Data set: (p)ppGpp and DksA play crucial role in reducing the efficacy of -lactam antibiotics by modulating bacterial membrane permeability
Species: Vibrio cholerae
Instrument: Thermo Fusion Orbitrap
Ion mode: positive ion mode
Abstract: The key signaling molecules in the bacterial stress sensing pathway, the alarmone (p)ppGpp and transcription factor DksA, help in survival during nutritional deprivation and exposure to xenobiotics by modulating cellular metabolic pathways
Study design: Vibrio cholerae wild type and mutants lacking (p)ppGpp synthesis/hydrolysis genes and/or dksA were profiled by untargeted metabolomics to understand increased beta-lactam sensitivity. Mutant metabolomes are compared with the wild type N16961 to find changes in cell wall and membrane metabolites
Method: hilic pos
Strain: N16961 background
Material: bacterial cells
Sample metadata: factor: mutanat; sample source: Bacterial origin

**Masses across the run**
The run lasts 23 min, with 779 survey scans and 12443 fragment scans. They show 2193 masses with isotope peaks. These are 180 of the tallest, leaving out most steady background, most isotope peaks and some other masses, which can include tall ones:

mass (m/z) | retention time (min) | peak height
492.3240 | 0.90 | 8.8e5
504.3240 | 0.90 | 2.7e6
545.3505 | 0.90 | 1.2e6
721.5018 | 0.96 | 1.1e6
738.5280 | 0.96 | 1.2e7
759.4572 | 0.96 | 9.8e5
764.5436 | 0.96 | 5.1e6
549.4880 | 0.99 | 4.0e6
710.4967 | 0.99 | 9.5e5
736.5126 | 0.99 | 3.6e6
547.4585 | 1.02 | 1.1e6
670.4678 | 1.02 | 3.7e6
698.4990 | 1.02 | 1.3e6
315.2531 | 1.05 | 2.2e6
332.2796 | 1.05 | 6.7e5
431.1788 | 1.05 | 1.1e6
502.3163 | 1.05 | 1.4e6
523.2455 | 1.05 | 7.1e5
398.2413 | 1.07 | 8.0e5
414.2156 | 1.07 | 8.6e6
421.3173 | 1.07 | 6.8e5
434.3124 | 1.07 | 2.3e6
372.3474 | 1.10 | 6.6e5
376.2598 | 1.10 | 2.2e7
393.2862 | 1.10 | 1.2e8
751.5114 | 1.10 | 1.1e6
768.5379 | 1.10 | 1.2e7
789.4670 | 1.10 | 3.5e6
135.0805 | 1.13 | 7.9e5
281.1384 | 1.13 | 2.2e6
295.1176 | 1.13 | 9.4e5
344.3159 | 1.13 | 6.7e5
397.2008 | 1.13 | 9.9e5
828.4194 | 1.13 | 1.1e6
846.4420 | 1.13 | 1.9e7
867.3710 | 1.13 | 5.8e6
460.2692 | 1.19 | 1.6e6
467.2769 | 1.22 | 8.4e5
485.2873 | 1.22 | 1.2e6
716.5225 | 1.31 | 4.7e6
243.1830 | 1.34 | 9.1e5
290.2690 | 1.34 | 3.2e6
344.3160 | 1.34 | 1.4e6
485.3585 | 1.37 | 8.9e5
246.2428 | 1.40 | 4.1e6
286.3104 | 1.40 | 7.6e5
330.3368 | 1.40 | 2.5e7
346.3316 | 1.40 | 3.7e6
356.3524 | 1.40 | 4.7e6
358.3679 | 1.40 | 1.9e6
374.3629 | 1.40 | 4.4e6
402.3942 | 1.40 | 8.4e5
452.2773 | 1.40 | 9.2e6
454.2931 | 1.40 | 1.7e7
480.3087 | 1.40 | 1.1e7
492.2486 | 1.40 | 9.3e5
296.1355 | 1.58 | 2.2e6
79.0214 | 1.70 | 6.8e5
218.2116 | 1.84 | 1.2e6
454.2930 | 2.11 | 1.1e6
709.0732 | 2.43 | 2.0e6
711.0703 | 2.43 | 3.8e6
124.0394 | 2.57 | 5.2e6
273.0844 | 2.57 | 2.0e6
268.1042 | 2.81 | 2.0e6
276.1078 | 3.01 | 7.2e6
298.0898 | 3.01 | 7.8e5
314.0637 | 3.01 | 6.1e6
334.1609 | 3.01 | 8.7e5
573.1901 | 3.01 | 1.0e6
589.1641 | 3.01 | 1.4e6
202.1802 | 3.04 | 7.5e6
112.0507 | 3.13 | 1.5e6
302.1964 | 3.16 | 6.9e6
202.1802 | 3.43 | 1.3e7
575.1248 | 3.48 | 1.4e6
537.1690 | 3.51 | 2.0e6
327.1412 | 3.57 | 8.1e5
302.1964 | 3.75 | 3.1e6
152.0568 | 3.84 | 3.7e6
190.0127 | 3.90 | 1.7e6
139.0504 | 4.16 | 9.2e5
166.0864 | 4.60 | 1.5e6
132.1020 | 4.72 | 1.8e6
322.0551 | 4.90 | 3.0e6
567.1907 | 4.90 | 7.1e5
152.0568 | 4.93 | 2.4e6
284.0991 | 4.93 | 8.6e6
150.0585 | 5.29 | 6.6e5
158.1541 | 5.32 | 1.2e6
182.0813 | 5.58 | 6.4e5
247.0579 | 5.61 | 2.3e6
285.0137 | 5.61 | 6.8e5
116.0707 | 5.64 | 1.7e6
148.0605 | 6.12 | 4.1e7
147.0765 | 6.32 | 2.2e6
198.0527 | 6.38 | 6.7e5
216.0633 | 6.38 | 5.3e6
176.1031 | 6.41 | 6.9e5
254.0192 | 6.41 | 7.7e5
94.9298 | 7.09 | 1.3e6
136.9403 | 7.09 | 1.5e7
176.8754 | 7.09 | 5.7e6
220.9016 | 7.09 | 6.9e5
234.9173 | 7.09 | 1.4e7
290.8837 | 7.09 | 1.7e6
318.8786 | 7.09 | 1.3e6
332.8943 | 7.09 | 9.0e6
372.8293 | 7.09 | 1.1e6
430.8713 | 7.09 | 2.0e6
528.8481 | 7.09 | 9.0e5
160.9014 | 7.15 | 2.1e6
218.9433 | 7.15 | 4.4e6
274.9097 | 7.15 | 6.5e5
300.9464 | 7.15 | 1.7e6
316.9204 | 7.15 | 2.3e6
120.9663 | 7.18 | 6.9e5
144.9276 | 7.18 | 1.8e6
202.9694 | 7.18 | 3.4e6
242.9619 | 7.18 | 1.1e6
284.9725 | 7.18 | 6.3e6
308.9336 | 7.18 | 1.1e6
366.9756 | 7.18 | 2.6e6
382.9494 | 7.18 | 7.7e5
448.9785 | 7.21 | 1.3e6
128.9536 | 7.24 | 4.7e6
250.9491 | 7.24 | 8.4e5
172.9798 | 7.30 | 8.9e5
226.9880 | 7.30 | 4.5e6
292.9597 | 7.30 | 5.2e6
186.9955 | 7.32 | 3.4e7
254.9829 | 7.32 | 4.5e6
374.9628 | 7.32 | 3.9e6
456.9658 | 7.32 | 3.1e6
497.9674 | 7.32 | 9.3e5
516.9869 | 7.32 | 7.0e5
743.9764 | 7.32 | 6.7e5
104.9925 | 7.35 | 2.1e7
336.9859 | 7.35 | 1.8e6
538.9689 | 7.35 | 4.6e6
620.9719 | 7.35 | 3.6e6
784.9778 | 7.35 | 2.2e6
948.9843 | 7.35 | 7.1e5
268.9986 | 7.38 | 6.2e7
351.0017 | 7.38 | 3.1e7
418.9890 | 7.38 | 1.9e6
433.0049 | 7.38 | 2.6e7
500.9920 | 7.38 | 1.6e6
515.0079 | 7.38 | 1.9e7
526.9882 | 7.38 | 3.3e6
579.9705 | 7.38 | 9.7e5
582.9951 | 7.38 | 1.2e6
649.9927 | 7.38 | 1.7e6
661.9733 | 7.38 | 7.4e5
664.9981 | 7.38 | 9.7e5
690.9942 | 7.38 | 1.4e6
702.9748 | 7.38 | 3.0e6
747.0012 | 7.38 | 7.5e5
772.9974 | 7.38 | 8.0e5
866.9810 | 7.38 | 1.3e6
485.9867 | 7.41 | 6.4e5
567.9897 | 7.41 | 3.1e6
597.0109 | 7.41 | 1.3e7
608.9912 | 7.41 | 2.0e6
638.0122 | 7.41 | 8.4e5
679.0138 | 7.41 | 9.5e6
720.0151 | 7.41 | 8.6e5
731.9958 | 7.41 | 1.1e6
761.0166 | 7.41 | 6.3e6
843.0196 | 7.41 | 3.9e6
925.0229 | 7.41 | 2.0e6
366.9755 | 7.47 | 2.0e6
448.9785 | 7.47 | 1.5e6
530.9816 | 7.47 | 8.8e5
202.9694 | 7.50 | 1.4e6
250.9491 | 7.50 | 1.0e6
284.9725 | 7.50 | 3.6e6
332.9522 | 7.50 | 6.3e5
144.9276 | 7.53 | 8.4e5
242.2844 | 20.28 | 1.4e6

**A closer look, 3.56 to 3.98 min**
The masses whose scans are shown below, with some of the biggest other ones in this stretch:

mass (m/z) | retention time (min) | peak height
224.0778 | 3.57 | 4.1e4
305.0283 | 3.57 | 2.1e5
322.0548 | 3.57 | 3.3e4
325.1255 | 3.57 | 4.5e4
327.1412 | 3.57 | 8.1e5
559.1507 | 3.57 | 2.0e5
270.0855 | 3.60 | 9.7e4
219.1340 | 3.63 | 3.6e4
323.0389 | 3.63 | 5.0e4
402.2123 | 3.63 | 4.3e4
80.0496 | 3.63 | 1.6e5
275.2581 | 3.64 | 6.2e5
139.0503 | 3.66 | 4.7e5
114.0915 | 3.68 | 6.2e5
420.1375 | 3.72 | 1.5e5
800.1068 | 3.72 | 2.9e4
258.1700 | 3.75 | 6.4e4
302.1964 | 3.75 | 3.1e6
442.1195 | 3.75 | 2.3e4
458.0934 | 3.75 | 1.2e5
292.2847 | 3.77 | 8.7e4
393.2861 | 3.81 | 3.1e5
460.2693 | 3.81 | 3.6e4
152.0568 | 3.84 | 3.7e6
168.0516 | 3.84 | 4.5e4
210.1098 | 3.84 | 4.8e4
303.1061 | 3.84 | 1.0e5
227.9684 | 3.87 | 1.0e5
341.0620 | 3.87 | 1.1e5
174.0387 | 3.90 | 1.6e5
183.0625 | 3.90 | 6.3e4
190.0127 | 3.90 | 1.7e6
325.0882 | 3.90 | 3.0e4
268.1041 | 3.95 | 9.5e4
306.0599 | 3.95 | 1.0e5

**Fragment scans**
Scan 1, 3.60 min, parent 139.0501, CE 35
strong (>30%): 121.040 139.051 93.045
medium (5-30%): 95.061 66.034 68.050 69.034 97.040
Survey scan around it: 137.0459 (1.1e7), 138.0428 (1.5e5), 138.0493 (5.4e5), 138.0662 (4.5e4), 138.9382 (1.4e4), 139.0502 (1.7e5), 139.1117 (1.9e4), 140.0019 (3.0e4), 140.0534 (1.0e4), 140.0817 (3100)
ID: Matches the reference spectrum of Urocanic acid. Formula C6H6N2O2, ion [M+H]+, structure O=C(O)C=Cc1c[nH]cn1.
Fragment ions: m/z 66.034 C4H4N+ (C2H3NO2 lost); m/z 68.050 C4H6N+ (C2HNO2 lost); m/z 93.045 C5H5N2+ (CH2O2 lost); m/z 95.061 C5H7N2+ (CO2 lost); m/z 97.040 C4H5N2O+ (C2H2O lost); m/z 121.040 C6H5N2O+ (H2O lost); m/z 139.051 precursor

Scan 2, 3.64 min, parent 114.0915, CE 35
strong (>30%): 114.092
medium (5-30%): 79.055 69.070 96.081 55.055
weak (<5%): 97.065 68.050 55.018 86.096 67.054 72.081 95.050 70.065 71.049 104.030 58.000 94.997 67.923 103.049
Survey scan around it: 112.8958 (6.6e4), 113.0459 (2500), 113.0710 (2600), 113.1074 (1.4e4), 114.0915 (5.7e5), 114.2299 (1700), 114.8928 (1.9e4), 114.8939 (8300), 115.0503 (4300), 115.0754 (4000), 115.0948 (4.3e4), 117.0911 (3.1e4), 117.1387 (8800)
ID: Ion formula C6H12NO+; adduct and structure open.
Fragment ions: m/z 55.018 C3H3O+ (C3H9N lost); m/z 55.055 C4H7+ (C2H5NO lost); m/z 67.054 C5H7+ (CH5NO lost); m/z 68.050 C4H6N+ (C2H6O lost); m/z 69.070 C5H9+ (CH3NO lost); m/z 70.065 C4H8N+ (C2H4O lost); m/z 71.049 C4H7O+ (C2H5N lost); m/z 72.081 C4H10N+ (C2H2O lost); m/z 79.055 C6H7+ (H2O + NH3 lost); m/z 86.096 C5H12N+ (CO lost); m/z 96.081 C6H10N+ (H2O lost); m/z 97.065 C6H9O+ (NH3 lost); m/z 114.092 precursor

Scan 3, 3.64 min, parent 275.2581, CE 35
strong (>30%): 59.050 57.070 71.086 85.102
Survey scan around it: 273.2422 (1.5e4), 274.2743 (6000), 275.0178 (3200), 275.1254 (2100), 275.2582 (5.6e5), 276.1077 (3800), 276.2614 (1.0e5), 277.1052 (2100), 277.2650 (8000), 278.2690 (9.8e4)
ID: Likely formula C16H34O3 ([M+H]+, ion C16H35O3+).
Candidates for C16H34O3 [M+H]+, with the chance of each: 1-(1-decoxypropan-2-yloxy)propan-2-ol, CCCCCCCCCCOCC(C)OCC(C)O (11%); CC(C)CCCC(C)CCOCC(C)OCC(C)O (in silico) (8%); something else (81%)
Fragment ions: m/z 57.070 C4H9+; m/z 59.050 C3H7O+; m/z 71.086 C5H11+; m/z 85.102 C6H13+

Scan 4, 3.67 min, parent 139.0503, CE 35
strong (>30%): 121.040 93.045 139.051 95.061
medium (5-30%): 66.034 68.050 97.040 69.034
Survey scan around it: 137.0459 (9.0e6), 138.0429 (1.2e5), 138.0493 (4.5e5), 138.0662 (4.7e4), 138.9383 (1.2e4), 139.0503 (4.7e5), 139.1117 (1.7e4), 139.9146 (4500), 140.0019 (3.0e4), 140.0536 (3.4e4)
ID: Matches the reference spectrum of Urocanic acid. Formula C6H6N2O2, ion [M+H]+, structure c1nc(C=CC(=O)O)c[nH]1.
Fragment ions: m/z 66.034 C4H4N+ (C2H3NO2 lost); m/z 68.050 C4H6N+ (C2HNO2 lost); m/z 93.045 C5H5N2+ (CH2O2 lost); m/z 95.061 C5H7N2+ (CO2 lost); m/z 97.040 C4H5N2O+ (C2H2O lost); m/z 121.040 C6H5N2O+ (H2O lost); m/z 139.051 precursor

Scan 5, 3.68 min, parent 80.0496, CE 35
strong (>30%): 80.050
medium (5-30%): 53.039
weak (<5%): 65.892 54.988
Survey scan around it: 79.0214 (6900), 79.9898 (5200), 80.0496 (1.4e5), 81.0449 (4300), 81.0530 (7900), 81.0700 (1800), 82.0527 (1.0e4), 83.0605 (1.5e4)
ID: Ion formula C5H6N+; adduct and structure open.
Fragment ions: m/z 53.039 C4H5+ (HCN lost); m/z 80.050 precursor

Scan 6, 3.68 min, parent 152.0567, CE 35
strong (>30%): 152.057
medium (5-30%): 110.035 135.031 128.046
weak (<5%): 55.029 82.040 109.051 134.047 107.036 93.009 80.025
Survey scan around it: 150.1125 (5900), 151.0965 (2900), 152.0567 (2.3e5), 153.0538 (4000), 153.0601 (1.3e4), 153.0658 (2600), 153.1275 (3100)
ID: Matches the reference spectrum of guanine. Formula C5H5N5O, ion [M+H]+, structure n1c[nH]c2c(=O)[nH]c(N)nc12.
Fragment ions: m/z 109.051 C4H5N4+ (HNCO lost); m/z 110.035 C4H4N3O+ (CH2N2 lost); m/z 134.047 C5H4N5+ (H2O lost); m/z 135.031 C5H3N4O+ (NH3 lost); m/z 152.057 precursor

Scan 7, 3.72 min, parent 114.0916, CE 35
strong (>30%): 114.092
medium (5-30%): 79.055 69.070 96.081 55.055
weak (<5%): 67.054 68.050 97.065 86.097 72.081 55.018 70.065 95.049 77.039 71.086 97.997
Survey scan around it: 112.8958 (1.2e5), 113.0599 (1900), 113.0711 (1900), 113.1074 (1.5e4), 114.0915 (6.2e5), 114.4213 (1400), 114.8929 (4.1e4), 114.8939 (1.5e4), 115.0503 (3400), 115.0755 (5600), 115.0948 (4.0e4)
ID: Ion formula C6H12NO+; adduct and structure open.
Fragment ions: m/z 55.018 C3H3O+ (C3H9N lost); m/z 55.055 C4H7+ (C2H5NO lost); m/z 67.054 C5H7+ (CH5NO lost); m/z 68.050 C4H6N+ (C2H6O lost); m/z 69.070 C5H9+ (CH3NO lost); m/z 70.065 C4H8N+ (C2H4O lost); m/z 71.086 C5H11+ (HNCO lost); m/z 72.081 C4H10N+ (C2H2O lost); m/z 79.055 C6H7+ (H2O + NH3 lost); m/z 86.097 C5H12N+ (CO lost); m/z 96.081 C6H10N+ (H2O lost); m/z 97.065 C6H9O+ (NH3 lost); m/z 114.092 precursor

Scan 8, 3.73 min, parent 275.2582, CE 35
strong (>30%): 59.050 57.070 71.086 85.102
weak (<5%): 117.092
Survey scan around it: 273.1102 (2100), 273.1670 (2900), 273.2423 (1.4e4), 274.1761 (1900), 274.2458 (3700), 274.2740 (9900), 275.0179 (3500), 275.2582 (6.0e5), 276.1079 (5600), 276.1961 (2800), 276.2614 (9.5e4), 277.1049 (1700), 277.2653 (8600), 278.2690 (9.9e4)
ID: Likely formula C16H34O3 ([M+H]+, ion C16H35O3+).
Candidates for C16H34O3 [M+H]+, with the chance of each: 1-(1-decoxypropan-2-yloxy)propan-2-ol, CCCCCCCCCCOCC(C)OCC(C)O (11%); CC(C)CCCC(C)CCOCC(C)OCC(C)O (in silico) (8%); something else (81%)
Fragment ions: m/z 57.070 C4H9+; m/z 59.050 C3H7O+; m/z 71.086 C5H11+; m/z 85.102 C6H13+; m/z 117.092 C6H13O2+

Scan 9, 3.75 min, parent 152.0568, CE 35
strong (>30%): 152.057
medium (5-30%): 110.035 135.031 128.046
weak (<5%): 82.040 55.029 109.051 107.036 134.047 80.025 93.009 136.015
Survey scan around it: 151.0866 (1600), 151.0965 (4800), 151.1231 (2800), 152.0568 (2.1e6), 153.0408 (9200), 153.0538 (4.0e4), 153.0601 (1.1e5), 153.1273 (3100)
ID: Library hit: guanine; C5H5N5O; [M+H]+; Nc1nc2nc[nH]c2c(=O)[nH]1. A positional isomer or stereoisomer could give the same spectrum.
Fragment ions: m/z 109.051 C4H5N4+ (HNCO lost); m/z 110.035 C4H4N3O+ (CH2N2 lost); m/z 134.047 C5H4N5+ (H2O lost); m/z 135.031 C5H3N4O+ (NH3 lost); m/z 152.057 precursor

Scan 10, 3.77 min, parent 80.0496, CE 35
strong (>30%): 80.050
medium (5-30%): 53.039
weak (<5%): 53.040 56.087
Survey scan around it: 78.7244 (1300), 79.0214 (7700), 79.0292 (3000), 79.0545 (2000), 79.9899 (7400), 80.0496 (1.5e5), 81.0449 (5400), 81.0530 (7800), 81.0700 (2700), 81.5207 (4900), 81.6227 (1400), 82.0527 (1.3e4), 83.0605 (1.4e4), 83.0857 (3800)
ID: Ion formula C5H6N+; adduct and structure open.
Fragment ions: m/z 53.039 C4H5+ (HCN lost); m/z 80.050 precursor

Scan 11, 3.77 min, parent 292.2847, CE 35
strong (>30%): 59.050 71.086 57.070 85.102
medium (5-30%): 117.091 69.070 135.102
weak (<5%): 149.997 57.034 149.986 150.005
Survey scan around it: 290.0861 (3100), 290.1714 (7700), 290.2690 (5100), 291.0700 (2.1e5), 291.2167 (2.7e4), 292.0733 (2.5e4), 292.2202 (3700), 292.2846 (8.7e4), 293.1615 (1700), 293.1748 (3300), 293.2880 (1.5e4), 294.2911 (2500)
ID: Likely formula C16H34O3 ([M+NH4]+, ion C16H38NO3+).
Fragment ions: m/z 57.070 C4H9+; m/z 59.050 C3H7O+; m/z 69.070 C5H9+; m/z 71.086 C5H11+; m/z 85.102 C6H13+; m/z 117.091 C6H13O2+; m/z 135.102 C6H15O3+

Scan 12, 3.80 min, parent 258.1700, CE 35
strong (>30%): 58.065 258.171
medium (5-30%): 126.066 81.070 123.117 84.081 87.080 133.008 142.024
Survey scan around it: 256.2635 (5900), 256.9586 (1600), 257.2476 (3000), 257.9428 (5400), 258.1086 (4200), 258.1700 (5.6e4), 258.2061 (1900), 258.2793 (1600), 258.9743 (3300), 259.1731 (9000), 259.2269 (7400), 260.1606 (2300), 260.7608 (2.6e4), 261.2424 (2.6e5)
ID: Likely formula C13H23NO4 ([M+H]+, ion C13H24NO4+).
Candidates for C13H23NO4 [M+H]+, with the chance of each: 4-oxo-4-(2,2,6,6-tetramethylpiperidin-4-yl)oxybutanoic acid, CC1(C)CC(OC(=O)CCC(=O)O)CC(C)(C)N1 (22%); COC(=O)CC(=O)OC1CC(C)(C)NC(C)(C)C1 (7%); something else (71%)
Fragment ions: m/z 58.065 C3H8N+; m/z 81.070 C6H9+; m/z 84.081 C5H10N+; m/z 87.080 C5H11O+; m/z 123.117 C9H15+; m/z 258.171 precursor

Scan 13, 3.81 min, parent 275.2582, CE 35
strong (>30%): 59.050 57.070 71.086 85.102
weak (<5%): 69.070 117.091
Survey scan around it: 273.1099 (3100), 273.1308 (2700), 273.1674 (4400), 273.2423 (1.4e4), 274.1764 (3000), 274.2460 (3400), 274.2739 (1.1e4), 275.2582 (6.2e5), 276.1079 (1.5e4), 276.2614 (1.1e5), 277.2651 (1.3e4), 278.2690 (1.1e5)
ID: Likely formula C16H34O3 ([M+H]+, ion C16H35O3+).
Candidates for C16H34O3 [M+H]+, with the chance of each: 1-(1-decoxypropan-2-yloxy)propan-2-ol, CCCCCCCCCCOCC(C)OCC(C)O (11%); CC(C)CCCC(C)CCOCC(C)OCC(C)O (in silico) (8%); something else (81%)
Fragment ions: m/z 57.070 C4H9+; m/z 59.050 C3H7O+; m/z 69.070 C5H9+; m/z 71.086 C5H11+; m/z 85.102 C6H13+; m/z 117.091 C6H13O2+

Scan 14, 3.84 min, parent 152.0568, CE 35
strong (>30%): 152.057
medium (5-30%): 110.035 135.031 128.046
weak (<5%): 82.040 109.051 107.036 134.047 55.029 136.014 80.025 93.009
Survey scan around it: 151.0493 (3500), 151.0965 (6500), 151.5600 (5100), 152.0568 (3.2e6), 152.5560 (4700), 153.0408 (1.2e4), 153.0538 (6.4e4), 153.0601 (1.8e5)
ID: Neutral formula C5H5N5O ([M+H]+); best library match guanine, SMILES Nc1nc2nc[nH]c2c(=O)[nH]1.
Fragment ions: m/z 109.051 C4H5N4+ (HNCO lost); m/z 110.035 C4H4N3O+ (CH2N2 lost); m/z 134.047 C5H4N5+ (H2O lost); m/z 135.031 C5H3N4O+ (NH3 lost); m/z 152.057 precursor

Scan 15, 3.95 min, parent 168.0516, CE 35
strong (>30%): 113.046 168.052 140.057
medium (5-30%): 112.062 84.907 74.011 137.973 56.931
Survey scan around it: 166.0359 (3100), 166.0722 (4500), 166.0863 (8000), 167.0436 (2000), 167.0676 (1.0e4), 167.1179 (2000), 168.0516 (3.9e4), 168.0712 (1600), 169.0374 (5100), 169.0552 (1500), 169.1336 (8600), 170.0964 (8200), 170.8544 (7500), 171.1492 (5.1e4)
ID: Ion formula C5H6N5O2+; adduct and structure open.

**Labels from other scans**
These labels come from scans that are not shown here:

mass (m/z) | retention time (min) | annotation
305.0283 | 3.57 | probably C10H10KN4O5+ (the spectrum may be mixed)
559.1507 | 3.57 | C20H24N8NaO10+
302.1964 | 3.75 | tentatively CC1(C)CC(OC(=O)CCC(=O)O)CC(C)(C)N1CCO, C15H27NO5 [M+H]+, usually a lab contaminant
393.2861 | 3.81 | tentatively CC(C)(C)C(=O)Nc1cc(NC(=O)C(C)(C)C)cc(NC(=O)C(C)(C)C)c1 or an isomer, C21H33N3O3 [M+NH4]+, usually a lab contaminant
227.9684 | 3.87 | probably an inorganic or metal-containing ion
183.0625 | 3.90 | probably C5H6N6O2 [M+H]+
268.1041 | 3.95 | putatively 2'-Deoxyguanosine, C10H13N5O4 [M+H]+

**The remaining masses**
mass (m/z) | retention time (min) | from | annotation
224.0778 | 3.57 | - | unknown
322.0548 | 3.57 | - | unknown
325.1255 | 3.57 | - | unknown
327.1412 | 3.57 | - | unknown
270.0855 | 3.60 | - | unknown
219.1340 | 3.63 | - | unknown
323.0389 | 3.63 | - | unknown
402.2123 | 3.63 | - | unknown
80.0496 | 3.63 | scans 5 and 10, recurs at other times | C5H6N+ (perhaps background, or a peak's tail)
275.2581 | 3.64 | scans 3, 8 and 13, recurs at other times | probably C16H34O3 [M+H]+ (perhaps background, or a peak's tail)
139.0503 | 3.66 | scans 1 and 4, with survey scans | probably an isotope peak of 137.0459, and not the ion that its scan alone suggests
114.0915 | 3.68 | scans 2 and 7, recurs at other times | C6H12NO+ (perhaps background, or a peak's tail)
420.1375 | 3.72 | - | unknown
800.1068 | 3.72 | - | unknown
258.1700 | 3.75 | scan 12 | probably C13H23NO4 [M+H]+
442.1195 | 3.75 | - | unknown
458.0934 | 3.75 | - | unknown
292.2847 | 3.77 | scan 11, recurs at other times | probably C16H34O3 [M+NH4]+ (perhaps background, or a peak's tail)
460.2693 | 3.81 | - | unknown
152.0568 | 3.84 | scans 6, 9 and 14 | putatively guanine, C5H5N5O [M+H]+
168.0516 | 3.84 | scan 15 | C5H6N5O2+
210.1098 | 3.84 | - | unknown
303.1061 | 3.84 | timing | probably [2M+H]+ of the molecule that gives 152.0568 (putatively guanine)
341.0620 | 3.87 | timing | probably [2M+K]+ of the molecule that gives 152.0568 (putatively guanine)
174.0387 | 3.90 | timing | probably [M+Na]+ of the molecule that gives 152.0568 (putatively guanine)
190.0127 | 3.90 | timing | probably [M+K]+ of the molecule that gives 152.0568 (putatively guanine)
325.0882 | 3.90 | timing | probably [2M+Na]+ of the molecule that gives 152.0568 (putatively guanine)
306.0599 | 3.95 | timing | probably [M+K]+ of the molecule that gives 268.1041 (putatively 2'-Deoxyguanosine)

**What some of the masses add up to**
- At 3.84 min, 6 masses probably come from one molecule, putatively guanine (C5H5N5O): 152.0568 [M+H]+, 174.0387 [M+Na]+, 190.0127 [M+K]+, 303.1061 [2M+H]+, 325.0882 [2M+Na]+ and 341.0620 [2M+K]+.
- At 3.95 min, 2 masses probably come from one molecule, putatively 2'-Deoxyguanosine (C10H13N5O4): 268.1041 [M+H]+ and 306.0599 [M+K]+.